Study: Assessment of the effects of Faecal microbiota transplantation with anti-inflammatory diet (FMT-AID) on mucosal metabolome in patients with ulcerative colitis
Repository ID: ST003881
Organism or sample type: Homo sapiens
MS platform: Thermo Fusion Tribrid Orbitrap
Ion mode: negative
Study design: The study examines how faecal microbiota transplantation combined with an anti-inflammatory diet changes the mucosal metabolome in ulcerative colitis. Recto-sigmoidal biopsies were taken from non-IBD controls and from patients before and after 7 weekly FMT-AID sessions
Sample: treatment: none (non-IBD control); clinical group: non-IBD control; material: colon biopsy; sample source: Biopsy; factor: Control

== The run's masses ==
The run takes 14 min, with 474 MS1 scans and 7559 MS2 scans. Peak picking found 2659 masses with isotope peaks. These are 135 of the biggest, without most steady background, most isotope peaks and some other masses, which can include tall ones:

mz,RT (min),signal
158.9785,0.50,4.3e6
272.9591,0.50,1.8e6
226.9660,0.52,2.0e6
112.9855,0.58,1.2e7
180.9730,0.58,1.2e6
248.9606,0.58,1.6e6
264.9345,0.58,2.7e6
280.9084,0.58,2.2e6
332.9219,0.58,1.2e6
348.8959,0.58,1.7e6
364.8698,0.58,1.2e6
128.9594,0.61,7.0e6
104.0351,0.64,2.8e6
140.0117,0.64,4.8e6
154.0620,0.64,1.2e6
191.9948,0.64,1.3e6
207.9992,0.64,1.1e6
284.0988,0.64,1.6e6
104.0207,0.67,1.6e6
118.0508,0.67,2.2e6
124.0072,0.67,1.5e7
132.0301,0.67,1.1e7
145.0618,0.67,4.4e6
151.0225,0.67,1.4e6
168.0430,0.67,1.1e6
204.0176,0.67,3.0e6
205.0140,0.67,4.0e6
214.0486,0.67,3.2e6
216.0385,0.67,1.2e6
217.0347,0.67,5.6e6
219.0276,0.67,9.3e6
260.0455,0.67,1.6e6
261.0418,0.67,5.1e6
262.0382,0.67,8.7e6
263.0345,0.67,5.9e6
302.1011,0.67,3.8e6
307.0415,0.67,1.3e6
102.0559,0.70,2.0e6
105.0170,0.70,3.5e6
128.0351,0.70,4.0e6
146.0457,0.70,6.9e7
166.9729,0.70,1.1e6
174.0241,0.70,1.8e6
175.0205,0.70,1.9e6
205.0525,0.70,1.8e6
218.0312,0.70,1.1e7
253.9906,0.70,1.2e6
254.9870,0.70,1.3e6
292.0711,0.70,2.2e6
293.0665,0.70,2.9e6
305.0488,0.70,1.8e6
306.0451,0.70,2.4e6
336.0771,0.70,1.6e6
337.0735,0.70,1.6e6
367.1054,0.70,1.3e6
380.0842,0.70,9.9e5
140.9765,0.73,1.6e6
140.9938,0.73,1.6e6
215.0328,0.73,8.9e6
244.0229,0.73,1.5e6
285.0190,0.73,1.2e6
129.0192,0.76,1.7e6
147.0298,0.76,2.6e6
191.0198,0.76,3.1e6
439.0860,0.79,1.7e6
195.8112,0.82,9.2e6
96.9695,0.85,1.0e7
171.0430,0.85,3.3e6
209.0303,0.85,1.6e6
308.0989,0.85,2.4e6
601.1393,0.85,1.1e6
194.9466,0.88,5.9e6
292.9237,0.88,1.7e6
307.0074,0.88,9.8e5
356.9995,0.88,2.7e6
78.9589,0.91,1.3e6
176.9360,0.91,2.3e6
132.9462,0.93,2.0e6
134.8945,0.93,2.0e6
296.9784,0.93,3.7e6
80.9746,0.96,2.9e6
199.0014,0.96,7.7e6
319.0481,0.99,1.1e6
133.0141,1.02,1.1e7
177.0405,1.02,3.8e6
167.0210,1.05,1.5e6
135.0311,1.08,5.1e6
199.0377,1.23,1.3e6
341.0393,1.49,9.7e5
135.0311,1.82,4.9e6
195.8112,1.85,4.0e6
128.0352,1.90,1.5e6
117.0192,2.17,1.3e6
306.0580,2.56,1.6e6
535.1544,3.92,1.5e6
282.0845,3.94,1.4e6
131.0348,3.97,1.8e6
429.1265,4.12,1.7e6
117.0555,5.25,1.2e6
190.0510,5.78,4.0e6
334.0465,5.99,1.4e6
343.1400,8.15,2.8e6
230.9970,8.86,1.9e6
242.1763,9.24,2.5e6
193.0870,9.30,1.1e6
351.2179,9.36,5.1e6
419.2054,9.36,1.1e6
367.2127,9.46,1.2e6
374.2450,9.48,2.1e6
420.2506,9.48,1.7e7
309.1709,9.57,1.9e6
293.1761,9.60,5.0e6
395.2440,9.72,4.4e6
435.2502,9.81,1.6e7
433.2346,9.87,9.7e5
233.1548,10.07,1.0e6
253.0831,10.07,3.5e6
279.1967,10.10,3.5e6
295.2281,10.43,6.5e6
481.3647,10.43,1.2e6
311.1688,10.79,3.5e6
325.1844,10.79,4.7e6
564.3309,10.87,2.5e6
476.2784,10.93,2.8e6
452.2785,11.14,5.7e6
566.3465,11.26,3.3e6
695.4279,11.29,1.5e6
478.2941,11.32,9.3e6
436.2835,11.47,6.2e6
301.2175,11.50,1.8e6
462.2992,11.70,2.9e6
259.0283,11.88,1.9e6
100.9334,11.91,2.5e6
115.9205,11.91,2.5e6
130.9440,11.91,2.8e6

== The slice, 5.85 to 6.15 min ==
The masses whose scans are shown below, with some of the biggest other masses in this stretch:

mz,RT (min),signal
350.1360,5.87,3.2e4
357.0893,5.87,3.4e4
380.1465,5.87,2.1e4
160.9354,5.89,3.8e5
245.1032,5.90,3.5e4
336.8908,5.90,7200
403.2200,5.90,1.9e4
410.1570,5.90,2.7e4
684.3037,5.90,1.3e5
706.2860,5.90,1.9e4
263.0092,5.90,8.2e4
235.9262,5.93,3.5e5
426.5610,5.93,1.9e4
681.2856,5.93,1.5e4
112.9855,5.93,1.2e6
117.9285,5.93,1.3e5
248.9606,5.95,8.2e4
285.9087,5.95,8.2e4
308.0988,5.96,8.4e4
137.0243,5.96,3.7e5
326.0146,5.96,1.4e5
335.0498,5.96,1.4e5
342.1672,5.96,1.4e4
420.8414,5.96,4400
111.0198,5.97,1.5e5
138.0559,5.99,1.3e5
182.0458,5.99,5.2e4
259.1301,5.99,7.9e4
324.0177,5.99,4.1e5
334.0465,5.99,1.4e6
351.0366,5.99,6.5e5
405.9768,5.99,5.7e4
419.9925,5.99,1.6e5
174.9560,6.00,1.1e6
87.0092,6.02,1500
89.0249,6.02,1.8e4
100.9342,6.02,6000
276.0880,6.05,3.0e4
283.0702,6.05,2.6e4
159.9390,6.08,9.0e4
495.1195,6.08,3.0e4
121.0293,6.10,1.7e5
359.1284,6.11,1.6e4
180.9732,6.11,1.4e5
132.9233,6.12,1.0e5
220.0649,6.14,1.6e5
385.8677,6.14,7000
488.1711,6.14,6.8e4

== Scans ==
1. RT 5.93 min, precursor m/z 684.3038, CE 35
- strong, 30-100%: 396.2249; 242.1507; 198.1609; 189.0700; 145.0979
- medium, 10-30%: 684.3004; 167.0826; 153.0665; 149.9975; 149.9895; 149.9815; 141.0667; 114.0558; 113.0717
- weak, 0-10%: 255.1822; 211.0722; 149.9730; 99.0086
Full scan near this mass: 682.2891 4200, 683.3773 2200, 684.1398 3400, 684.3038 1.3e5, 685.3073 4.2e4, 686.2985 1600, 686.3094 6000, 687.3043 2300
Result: Likely formula C29H47N7O10S ([M-H]-, ion C29H46N7O10S-). Estimated probability 0.91. Class: Polypeptides.
Chance of each structure for C29H47N7O10S [M-H]-:
  CSCCC(NC(C)=O)C(=O)NC(CC(=O)O)C(=O)N1CCCC1C(=O)NCC(=O)N1CCCC1C(=O)NC(CCCCN)C(=O)O (in silico) 0.19
  other 0.81
Fragment ions:
  m/z 99.0086 C4H3O3-
  m/z 113.0717 C5H9N2O-
  m/z 114.0558 C5H8NO2-
  m/z 141.0667 C6H9N2O2-
  m/z 145.0979 C6H13N2O2-
  m/z 153.0665 C7H9N2O2-
  m/z 167.0826 C8H11N2O2-
  m/z 198.1609 C10H20N3O-
  m/z 211.0722 C9H11N2O4-
  m/z 242.1507 C11H20N3O3-
  m/z 255.1822 C12H23N4O2-
  m/z 396.2249 C18H30N5O5-
  m/z 684.3004 C29H46N7O10S- precursor

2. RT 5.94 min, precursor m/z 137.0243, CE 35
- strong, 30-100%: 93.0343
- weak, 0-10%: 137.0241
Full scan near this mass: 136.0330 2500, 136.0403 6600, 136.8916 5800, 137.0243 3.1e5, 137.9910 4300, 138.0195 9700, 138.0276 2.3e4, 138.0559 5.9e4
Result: Likely formula C7H6O3 ([M-H]-, ion C7H5O3-). Estimated probability 0.91.
Chance of each structure for C7H6O3 [M-H]-:
  Salicylic acid, O=C(O)c1ccccc1O 0.27
  4-Hydroxybenzoic acid, O=C(O)c1ccc(O)cc1 0.13
  5-oxocyclohexa-1,3-diene-1-carboxylic acid, O=C1C=CC=C(C(=O)O)C1 0.04
  other 0.56
Fragment ions:
  m/z 93.0343 C6H5O- (CO2 lost)
  m/z 137.0241 C7H5O3- precursor

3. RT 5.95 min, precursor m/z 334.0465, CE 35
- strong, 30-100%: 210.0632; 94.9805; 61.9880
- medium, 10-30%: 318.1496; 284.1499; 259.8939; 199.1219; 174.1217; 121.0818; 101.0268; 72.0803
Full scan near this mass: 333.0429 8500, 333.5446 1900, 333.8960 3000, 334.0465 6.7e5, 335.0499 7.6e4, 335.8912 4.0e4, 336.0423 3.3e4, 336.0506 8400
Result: Ion formula probably C9H18ClNO8P-. This ion alone may not settle the call. Some main peaks are unassigned, so the spectrum may be mixed.

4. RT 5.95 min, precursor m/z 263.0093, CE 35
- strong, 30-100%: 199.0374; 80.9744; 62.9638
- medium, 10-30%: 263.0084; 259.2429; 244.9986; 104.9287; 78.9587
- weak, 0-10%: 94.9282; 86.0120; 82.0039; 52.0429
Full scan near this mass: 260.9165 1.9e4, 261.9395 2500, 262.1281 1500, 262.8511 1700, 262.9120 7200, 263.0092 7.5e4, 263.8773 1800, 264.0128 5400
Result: Ion formula probably C5H13O8P2-. Estimated probability 0.89.
Fragment ions:
  m/z 78.9587 O3P- (C5H13O5P lost)
  m/z 80.9744 H2O3P- (C5H11O5P lost)
  m/z 244.9986 C5H11O7P2- (H2O lost)
  m/z 263.0084 C5H13O8P2- precursor

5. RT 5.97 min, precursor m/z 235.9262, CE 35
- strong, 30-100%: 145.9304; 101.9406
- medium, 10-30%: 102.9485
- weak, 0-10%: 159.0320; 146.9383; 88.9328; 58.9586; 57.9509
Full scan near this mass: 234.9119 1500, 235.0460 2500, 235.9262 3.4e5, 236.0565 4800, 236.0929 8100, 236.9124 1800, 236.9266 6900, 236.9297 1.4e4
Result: Reads as inorganic or metal-containing ion. Estimated probability 0.80.

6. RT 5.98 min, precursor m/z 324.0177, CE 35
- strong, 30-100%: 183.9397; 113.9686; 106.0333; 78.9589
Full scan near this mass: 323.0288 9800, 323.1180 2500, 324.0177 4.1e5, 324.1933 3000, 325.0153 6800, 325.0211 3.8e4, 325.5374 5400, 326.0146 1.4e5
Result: Elutes with scan 3, and the two masses fit one molecule, C8H17ClNO6P, as [M+HCOO]- there and [M+Cl]- here. Going by this scan only: Reads as inorganic or metal-containing ion. Estimated probability 0.65.

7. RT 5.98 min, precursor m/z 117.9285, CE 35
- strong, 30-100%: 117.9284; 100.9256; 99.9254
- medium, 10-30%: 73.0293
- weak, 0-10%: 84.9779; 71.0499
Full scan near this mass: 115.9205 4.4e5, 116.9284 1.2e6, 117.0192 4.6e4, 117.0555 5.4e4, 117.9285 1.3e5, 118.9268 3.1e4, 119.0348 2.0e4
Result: Reads as inorganic or metal-containing ion. Estimated probability 0.80.

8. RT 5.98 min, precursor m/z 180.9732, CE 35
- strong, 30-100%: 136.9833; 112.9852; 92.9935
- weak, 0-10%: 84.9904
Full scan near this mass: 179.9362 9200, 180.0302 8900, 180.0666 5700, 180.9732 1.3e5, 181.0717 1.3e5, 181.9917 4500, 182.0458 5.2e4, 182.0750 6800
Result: [M-H+HCOONa]- of C2HF3O2, probably Trifluoroacetic acid, O=C(O)C(F)(F)F. This ion alone may not settle the call. Estimated probability 0.73. The spectrum may be mixed.
Fragment ions:
  m/z 84.9904 CF3O- (C2HNaO3 lost)
  m/z 112.9852 C2F3O2- (CHNaO2 lost)
  m/z 136.9833 C2HF3NaO2- (CO2 lost)

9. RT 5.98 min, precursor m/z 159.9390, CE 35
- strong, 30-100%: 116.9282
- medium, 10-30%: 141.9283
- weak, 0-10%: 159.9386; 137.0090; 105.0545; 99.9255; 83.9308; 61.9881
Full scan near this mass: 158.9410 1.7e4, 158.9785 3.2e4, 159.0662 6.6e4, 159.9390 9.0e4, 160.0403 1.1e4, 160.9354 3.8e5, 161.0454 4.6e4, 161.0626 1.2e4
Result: Reads as inorganic or metal-containing ion. Estimated probability 0.80.

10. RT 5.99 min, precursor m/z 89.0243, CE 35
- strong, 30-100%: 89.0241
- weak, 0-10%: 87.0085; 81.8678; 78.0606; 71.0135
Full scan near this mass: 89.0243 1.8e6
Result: Likely formula C3H6O3 ([M-H]-, ion C3H5O3-).

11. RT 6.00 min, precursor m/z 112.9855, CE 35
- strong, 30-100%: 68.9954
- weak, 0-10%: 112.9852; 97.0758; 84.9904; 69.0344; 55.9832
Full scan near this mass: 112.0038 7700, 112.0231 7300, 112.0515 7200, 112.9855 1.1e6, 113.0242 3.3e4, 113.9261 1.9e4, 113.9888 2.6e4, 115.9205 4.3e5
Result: [M-H]- of C2HF3O2, probably Trifluoroacetic acid, O=C(O)C(F)(F)F. Estimated probability 0.81. Class: Carboxylic acids and derivatives.
Chance of each structure for C2HF3O2 [M-H]-:
  Trifluoroacetic acid, O=C(O)C(F)(F)F 0.81
  other 0.19
Fragment ions:
  m/z 68.9954 CF3- (CO2 lost)
  m/z 84.9904 CF3O- (CO lost)
  m/z 112.9852 C2F3O2- precursor

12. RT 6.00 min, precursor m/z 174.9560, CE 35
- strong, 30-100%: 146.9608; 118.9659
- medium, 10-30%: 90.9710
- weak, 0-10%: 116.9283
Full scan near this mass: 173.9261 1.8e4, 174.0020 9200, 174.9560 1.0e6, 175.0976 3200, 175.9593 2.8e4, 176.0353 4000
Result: Likely calcium adduct ion: CaC3H3O6-. Estimated probability 0.89.

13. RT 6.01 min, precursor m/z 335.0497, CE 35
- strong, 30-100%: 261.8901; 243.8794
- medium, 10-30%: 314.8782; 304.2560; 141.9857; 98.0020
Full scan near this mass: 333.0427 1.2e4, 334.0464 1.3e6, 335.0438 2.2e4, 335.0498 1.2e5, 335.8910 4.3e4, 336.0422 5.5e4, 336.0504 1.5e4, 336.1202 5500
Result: Reads as inorganic or metal-containing ion. Estimated probability 0.65.

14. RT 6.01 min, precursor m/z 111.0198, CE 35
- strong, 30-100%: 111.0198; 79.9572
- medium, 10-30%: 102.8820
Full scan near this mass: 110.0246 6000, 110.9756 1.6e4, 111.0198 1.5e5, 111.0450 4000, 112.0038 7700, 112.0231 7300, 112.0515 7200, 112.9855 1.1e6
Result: Reads as inorganic or metal-containing ion. A better scan would help confirm this. Estimated probability 0.78.

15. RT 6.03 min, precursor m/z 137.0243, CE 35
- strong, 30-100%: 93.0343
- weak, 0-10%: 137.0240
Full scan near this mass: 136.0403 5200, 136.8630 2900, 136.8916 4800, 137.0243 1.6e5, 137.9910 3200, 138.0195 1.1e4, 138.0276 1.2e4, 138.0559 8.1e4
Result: [M-H]- of C7H6O3; best candidate, uncertain: Salicylic acid, O=C(O)c1ccccc1O. Estimated probability 0.52.
Chance of each structure for C7H6O3 [M-H]-:
  Salicylic acid, O=C(O)c1ccccc1O 0.52
  4-Hydroxybenzoic acid, O=C(O)c1ccc(O)cc1 0.07
  other 0.41
Fragment ions:
  m/z 93.0343 C6H5O- (CO2 lost)
  m/z 137.0240 C7H5O3- precursor

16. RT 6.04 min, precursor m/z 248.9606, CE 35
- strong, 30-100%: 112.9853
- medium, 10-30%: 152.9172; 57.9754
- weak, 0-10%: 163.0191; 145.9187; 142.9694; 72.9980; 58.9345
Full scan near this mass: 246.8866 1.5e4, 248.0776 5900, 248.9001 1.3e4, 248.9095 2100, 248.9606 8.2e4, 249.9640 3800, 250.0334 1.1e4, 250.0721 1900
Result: Reads as inorganic or metal-containing ion. Estimated probability 0.65.

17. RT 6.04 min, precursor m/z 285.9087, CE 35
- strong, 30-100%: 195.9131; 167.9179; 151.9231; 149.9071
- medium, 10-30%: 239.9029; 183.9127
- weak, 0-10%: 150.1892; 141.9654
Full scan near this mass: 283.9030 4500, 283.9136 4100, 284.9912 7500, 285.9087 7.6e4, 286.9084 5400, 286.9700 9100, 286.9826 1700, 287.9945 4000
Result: Reads as inorganic or metal-containing ion. Estimated probability 0.80.

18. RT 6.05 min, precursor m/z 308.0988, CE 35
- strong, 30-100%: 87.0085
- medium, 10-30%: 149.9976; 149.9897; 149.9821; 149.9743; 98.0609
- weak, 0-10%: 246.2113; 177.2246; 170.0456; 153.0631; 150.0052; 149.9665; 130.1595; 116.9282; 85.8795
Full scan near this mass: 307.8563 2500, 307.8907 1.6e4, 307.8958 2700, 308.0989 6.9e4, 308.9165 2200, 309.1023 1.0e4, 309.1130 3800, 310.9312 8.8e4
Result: [M-H]- of C11H19NO9; best candidate, uncertain: N-acetylneuraminate, CC(=O)NC1C(O)CC(O)(C(=O)O)OC1C(O)C(O)CO. Estimated probability 0.66. Class: Organooxygen compounds.
Chance of each structure for C11H19NO9 [M-H]-:
  N-acetylneuraminate, CC(=O)NC1C(O)CC(O)(C(=O)O)OC1C(O)C(O)CO 0.66
  Aceneuramic acid, CC(=O)NC(C(O)CC(=O)C(=O)O)C(O)C(O)C(O)CO 0.06
  other 0.28
Fragment ions:
  m/z 87.0085 C3H3O3-
  m/z 98.0609 C5H8NO-
  m/z 170.0456 C7H8NO4- (C4H10O5 lost)

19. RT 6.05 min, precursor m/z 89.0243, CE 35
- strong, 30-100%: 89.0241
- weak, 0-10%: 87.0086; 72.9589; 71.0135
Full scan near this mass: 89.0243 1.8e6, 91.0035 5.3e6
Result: The ion is C3H5O3-. Estimated probability 0.92.
Chance of each structure for C3H6O3 [M-H]-:
  Dihydroxyacetone, O=C(CO)CO 0.29
  1,1-dihydroxypropan-2-one, CC(=O)C(O)O 0.04
  Lactic acid, CC(O)C(=O)O 0.04
  other 0.63
Fragment ions:
  m/z 71.0135 C3H3O2- (H2O lost)
  m/z 89.0241 C3H5O3- precursor

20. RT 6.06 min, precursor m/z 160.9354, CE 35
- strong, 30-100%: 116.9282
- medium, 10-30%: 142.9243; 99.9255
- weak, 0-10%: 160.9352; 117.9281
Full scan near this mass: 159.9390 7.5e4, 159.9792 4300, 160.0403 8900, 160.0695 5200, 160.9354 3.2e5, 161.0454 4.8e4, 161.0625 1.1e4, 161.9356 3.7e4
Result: Reads as inorganic or metal-containing ion. Estimated probability 0.80.

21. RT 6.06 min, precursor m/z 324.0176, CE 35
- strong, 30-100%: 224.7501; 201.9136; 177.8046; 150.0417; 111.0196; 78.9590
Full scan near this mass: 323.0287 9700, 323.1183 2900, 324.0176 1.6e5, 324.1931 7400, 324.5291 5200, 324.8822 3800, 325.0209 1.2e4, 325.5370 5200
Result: Appears at about the same time as scan 3, and together they fit one molecule, C8H17ClNO6P, as [M+HCOO]- there and [M+Cl]- here. From this scan alone: Reads as inorganic or metal-containing ion. Estimated probability 0.65.

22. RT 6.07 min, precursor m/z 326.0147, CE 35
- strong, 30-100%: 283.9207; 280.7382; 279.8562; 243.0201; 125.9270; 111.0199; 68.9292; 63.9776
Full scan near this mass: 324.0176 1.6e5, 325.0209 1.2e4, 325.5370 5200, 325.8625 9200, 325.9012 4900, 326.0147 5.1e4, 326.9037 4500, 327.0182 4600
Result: Reads as inorganic or metal-containing ion. Estimated probability 0.65.

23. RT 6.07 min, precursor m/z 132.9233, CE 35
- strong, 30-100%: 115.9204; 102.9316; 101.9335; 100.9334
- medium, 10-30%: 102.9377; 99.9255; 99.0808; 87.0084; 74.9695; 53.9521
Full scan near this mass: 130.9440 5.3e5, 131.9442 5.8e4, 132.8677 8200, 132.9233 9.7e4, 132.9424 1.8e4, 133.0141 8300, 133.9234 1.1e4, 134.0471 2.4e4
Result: Reads as inorganic or metal-containing ion. Estimated probability 0.80.

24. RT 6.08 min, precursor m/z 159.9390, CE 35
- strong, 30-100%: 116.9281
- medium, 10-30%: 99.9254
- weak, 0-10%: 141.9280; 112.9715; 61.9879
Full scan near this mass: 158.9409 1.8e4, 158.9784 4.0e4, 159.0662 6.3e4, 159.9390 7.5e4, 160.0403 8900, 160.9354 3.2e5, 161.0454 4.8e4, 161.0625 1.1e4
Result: Reads as inorganic or metal-containing ion. Estimated probability 0.80.

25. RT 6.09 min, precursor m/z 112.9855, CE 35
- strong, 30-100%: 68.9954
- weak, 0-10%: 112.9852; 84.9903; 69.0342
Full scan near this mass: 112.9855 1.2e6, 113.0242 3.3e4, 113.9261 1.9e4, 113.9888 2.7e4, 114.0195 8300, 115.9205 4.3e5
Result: [M-H]- of C2HF3O2, probably Trifluoroacetic acid, O=C(O)C(F)(F)F. Estimated probability 0.81. Class: Carboxylic acids and derivatives.
Chance of each structure for C2HF3O2 [M-H]-:
  Trifluoroacetic acid, O=C(O)C(F)(F)F 0.81
  other 0.19
Fragment ions:
  m/z 68.9954 CF3- (CO2 lost)
  m/z 84.9903 CF3O- (CO lost)
  m/z 112.9852 C2F3O2- precursor

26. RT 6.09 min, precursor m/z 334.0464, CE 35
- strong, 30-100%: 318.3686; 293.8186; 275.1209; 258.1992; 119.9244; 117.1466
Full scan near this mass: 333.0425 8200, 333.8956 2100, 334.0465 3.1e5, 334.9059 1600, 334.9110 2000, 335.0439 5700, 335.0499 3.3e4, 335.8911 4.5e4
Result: Ion formula probably C9H18ClNO8P-. This ion alone may not settle the call. Some main peaks are unassigned, so the spectrum may be mixed.

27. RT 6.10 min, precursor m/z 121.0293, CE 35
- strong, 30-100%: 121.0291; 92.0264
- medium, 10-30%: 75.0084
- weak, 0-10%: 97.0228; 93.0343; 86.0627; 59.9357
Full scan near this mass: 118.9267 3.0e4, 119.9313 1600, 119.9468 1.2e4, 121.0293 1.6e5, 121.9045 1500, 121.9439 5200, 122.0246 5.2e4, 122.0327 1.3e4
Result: [M-H]- of C7H6O2; best candidate, uncertain: 4-hydroxybenzaldehyde, O=Cc1ccc(O)cc1. Estimated probability 0.61. Class: Organooxygen compounds. A better scan would help confirm this.
Chance of each structure for C7H6O2 [M-H]-:
  4-hydroxybenzaldehyde, O=Cc1ccc(O)cc1 0.61
  3-Hydroxybenzaldehyde, O=Cc1cccc(O)c1 0.17
  other 0.22
Fragment ions:
  m/z 92.0264 C6H4O-•
  m/z 93.0343 C6H5O- (CO lost)
  m/z 121.0291 C7H5O2- precursor

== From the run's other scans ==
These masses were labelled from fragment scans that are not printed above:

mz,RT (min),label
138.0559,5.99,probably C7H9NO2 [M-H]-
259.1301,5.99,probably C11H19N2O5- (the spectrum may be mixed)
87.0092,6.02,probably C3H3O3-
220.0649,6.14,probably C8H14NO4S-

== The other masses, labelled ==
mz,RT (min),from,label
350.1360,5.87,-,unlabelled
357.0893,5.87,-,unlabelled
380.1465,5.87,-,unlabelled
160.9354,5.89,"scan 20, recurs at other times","probably an inorganic or metal-containing ion (perhaps background, or a peak's tail)"
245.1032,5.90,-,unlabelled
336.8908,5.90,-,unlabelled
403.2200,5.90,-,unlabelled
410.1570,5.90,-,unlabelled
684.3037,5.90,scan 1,probably C29H47N7O10S [M-H]-
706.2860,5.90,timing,probably [M+Na-2H]- of the molecule that gives 684.3037 (C29H47N7O10S)
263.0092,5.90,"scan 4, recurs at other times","tentatively C5H13O8P2- (perhaps background, or a peak's tail)"
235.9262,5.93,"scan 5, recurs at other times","probably an inorganic or metal-containing ion (perhaps background, or a peak's tail)"
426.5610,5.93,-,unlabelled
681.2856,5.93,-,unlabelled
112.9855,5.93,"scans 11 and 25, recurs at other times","likely Trifluoroacetic acid, C2HF3O2 [M-H]-, usually a lab contaminant (perhaps background, or a peak's tail)"
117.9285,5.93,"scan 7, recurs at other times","probably an inorganic or metal-containing ion (perhaps background, or a peak's tail)"
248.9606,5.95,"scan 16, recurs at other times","probably an inorganic or metal-containing ion (perhaps background, or a peak's tail)"
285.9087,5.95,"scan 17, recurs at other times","probably an inorganic or metal-containing ion (perhaps background, or a peak's tail)"
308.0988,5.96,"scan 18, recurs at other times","tentatively N-acetylneuraminate, C11H19NO9 [M-H]- (perhaps background, or a peak's tail)"
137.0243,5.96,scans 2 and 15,"tentatively Salicylic acid, C7H6O3 [M-H]-"
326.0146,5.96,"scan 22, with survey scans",probably an isotope peak of 324.0177
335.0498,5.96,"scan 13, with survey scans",probably an isotope peak of 334.0465
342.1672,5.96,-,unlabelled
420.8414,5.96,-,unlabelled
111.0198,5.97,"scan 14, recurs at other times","probably an inorganic or metal-containing ion (perhaps background, or a peak's tail)"
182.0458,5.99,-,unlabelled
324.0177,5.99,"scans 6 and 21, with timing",probably [M+Cl]- of the molecule that gives 334.0465 (tentatively C8H17ClNO6P)
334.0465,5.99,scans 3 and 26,"tentatively C9H18ClNO8P- (the spectrum may be mixed), which with 324.0177 and 351.0366 fits [M+HCOO]- of C8H17ClNO6P"
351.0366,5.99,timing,probably [M+NO3]- of the molecule that gives 334.0465 (tentatively C8H17ClNO6P)
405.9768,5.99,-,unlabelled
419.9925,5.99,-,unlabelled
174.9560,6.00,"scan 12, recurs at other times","probably a calcium adduct ion (perhaps background, or a peak's tail)"
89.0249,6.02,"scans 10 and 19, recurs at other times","probably C3H6O3 [M-H]- (perhaps background, or a peak's tail)"
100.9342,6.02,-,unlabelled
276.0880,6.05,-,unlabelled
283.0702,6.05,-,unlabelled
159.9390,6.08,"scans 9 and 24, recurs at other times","probably an inorganic or metal-containing ion (perhaps background, or a peak's tail)"
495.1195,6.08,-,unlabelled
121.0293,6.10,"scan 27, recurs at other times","tentatively 4-hydroxybenzaldehyde, C7H6O2 [M-H]- (perhaps background, or a peak's tail)"
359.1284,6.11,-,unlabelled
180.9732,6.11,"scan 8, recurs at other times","likely Trifluoroacetic acid, C2HF3O2 [M-H+HCOONa]- (the spectrum may be mixed), usually a lab contaminant (perhaps background, or a peak's tail)"
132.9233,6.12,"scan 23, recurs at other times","probably an inorganic or metal-containing ion (perhaps background, or a peak's tail)"
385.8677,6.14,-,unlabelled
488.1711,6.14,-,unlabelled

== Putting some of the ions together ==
- At 5.90 min, 2 masses probably come from one molecule, C29H47N7O10S: 684.3037 [M-H]- and 706.2860 [M+Na-2H]-.
- At 5.99 min, 3 masses probably come from one molecule, C8H17ClNO6P: 334.0465 [M+HCOO]-, 324.0177 [M+Cl]- and 351.0366 [M+NO3]-.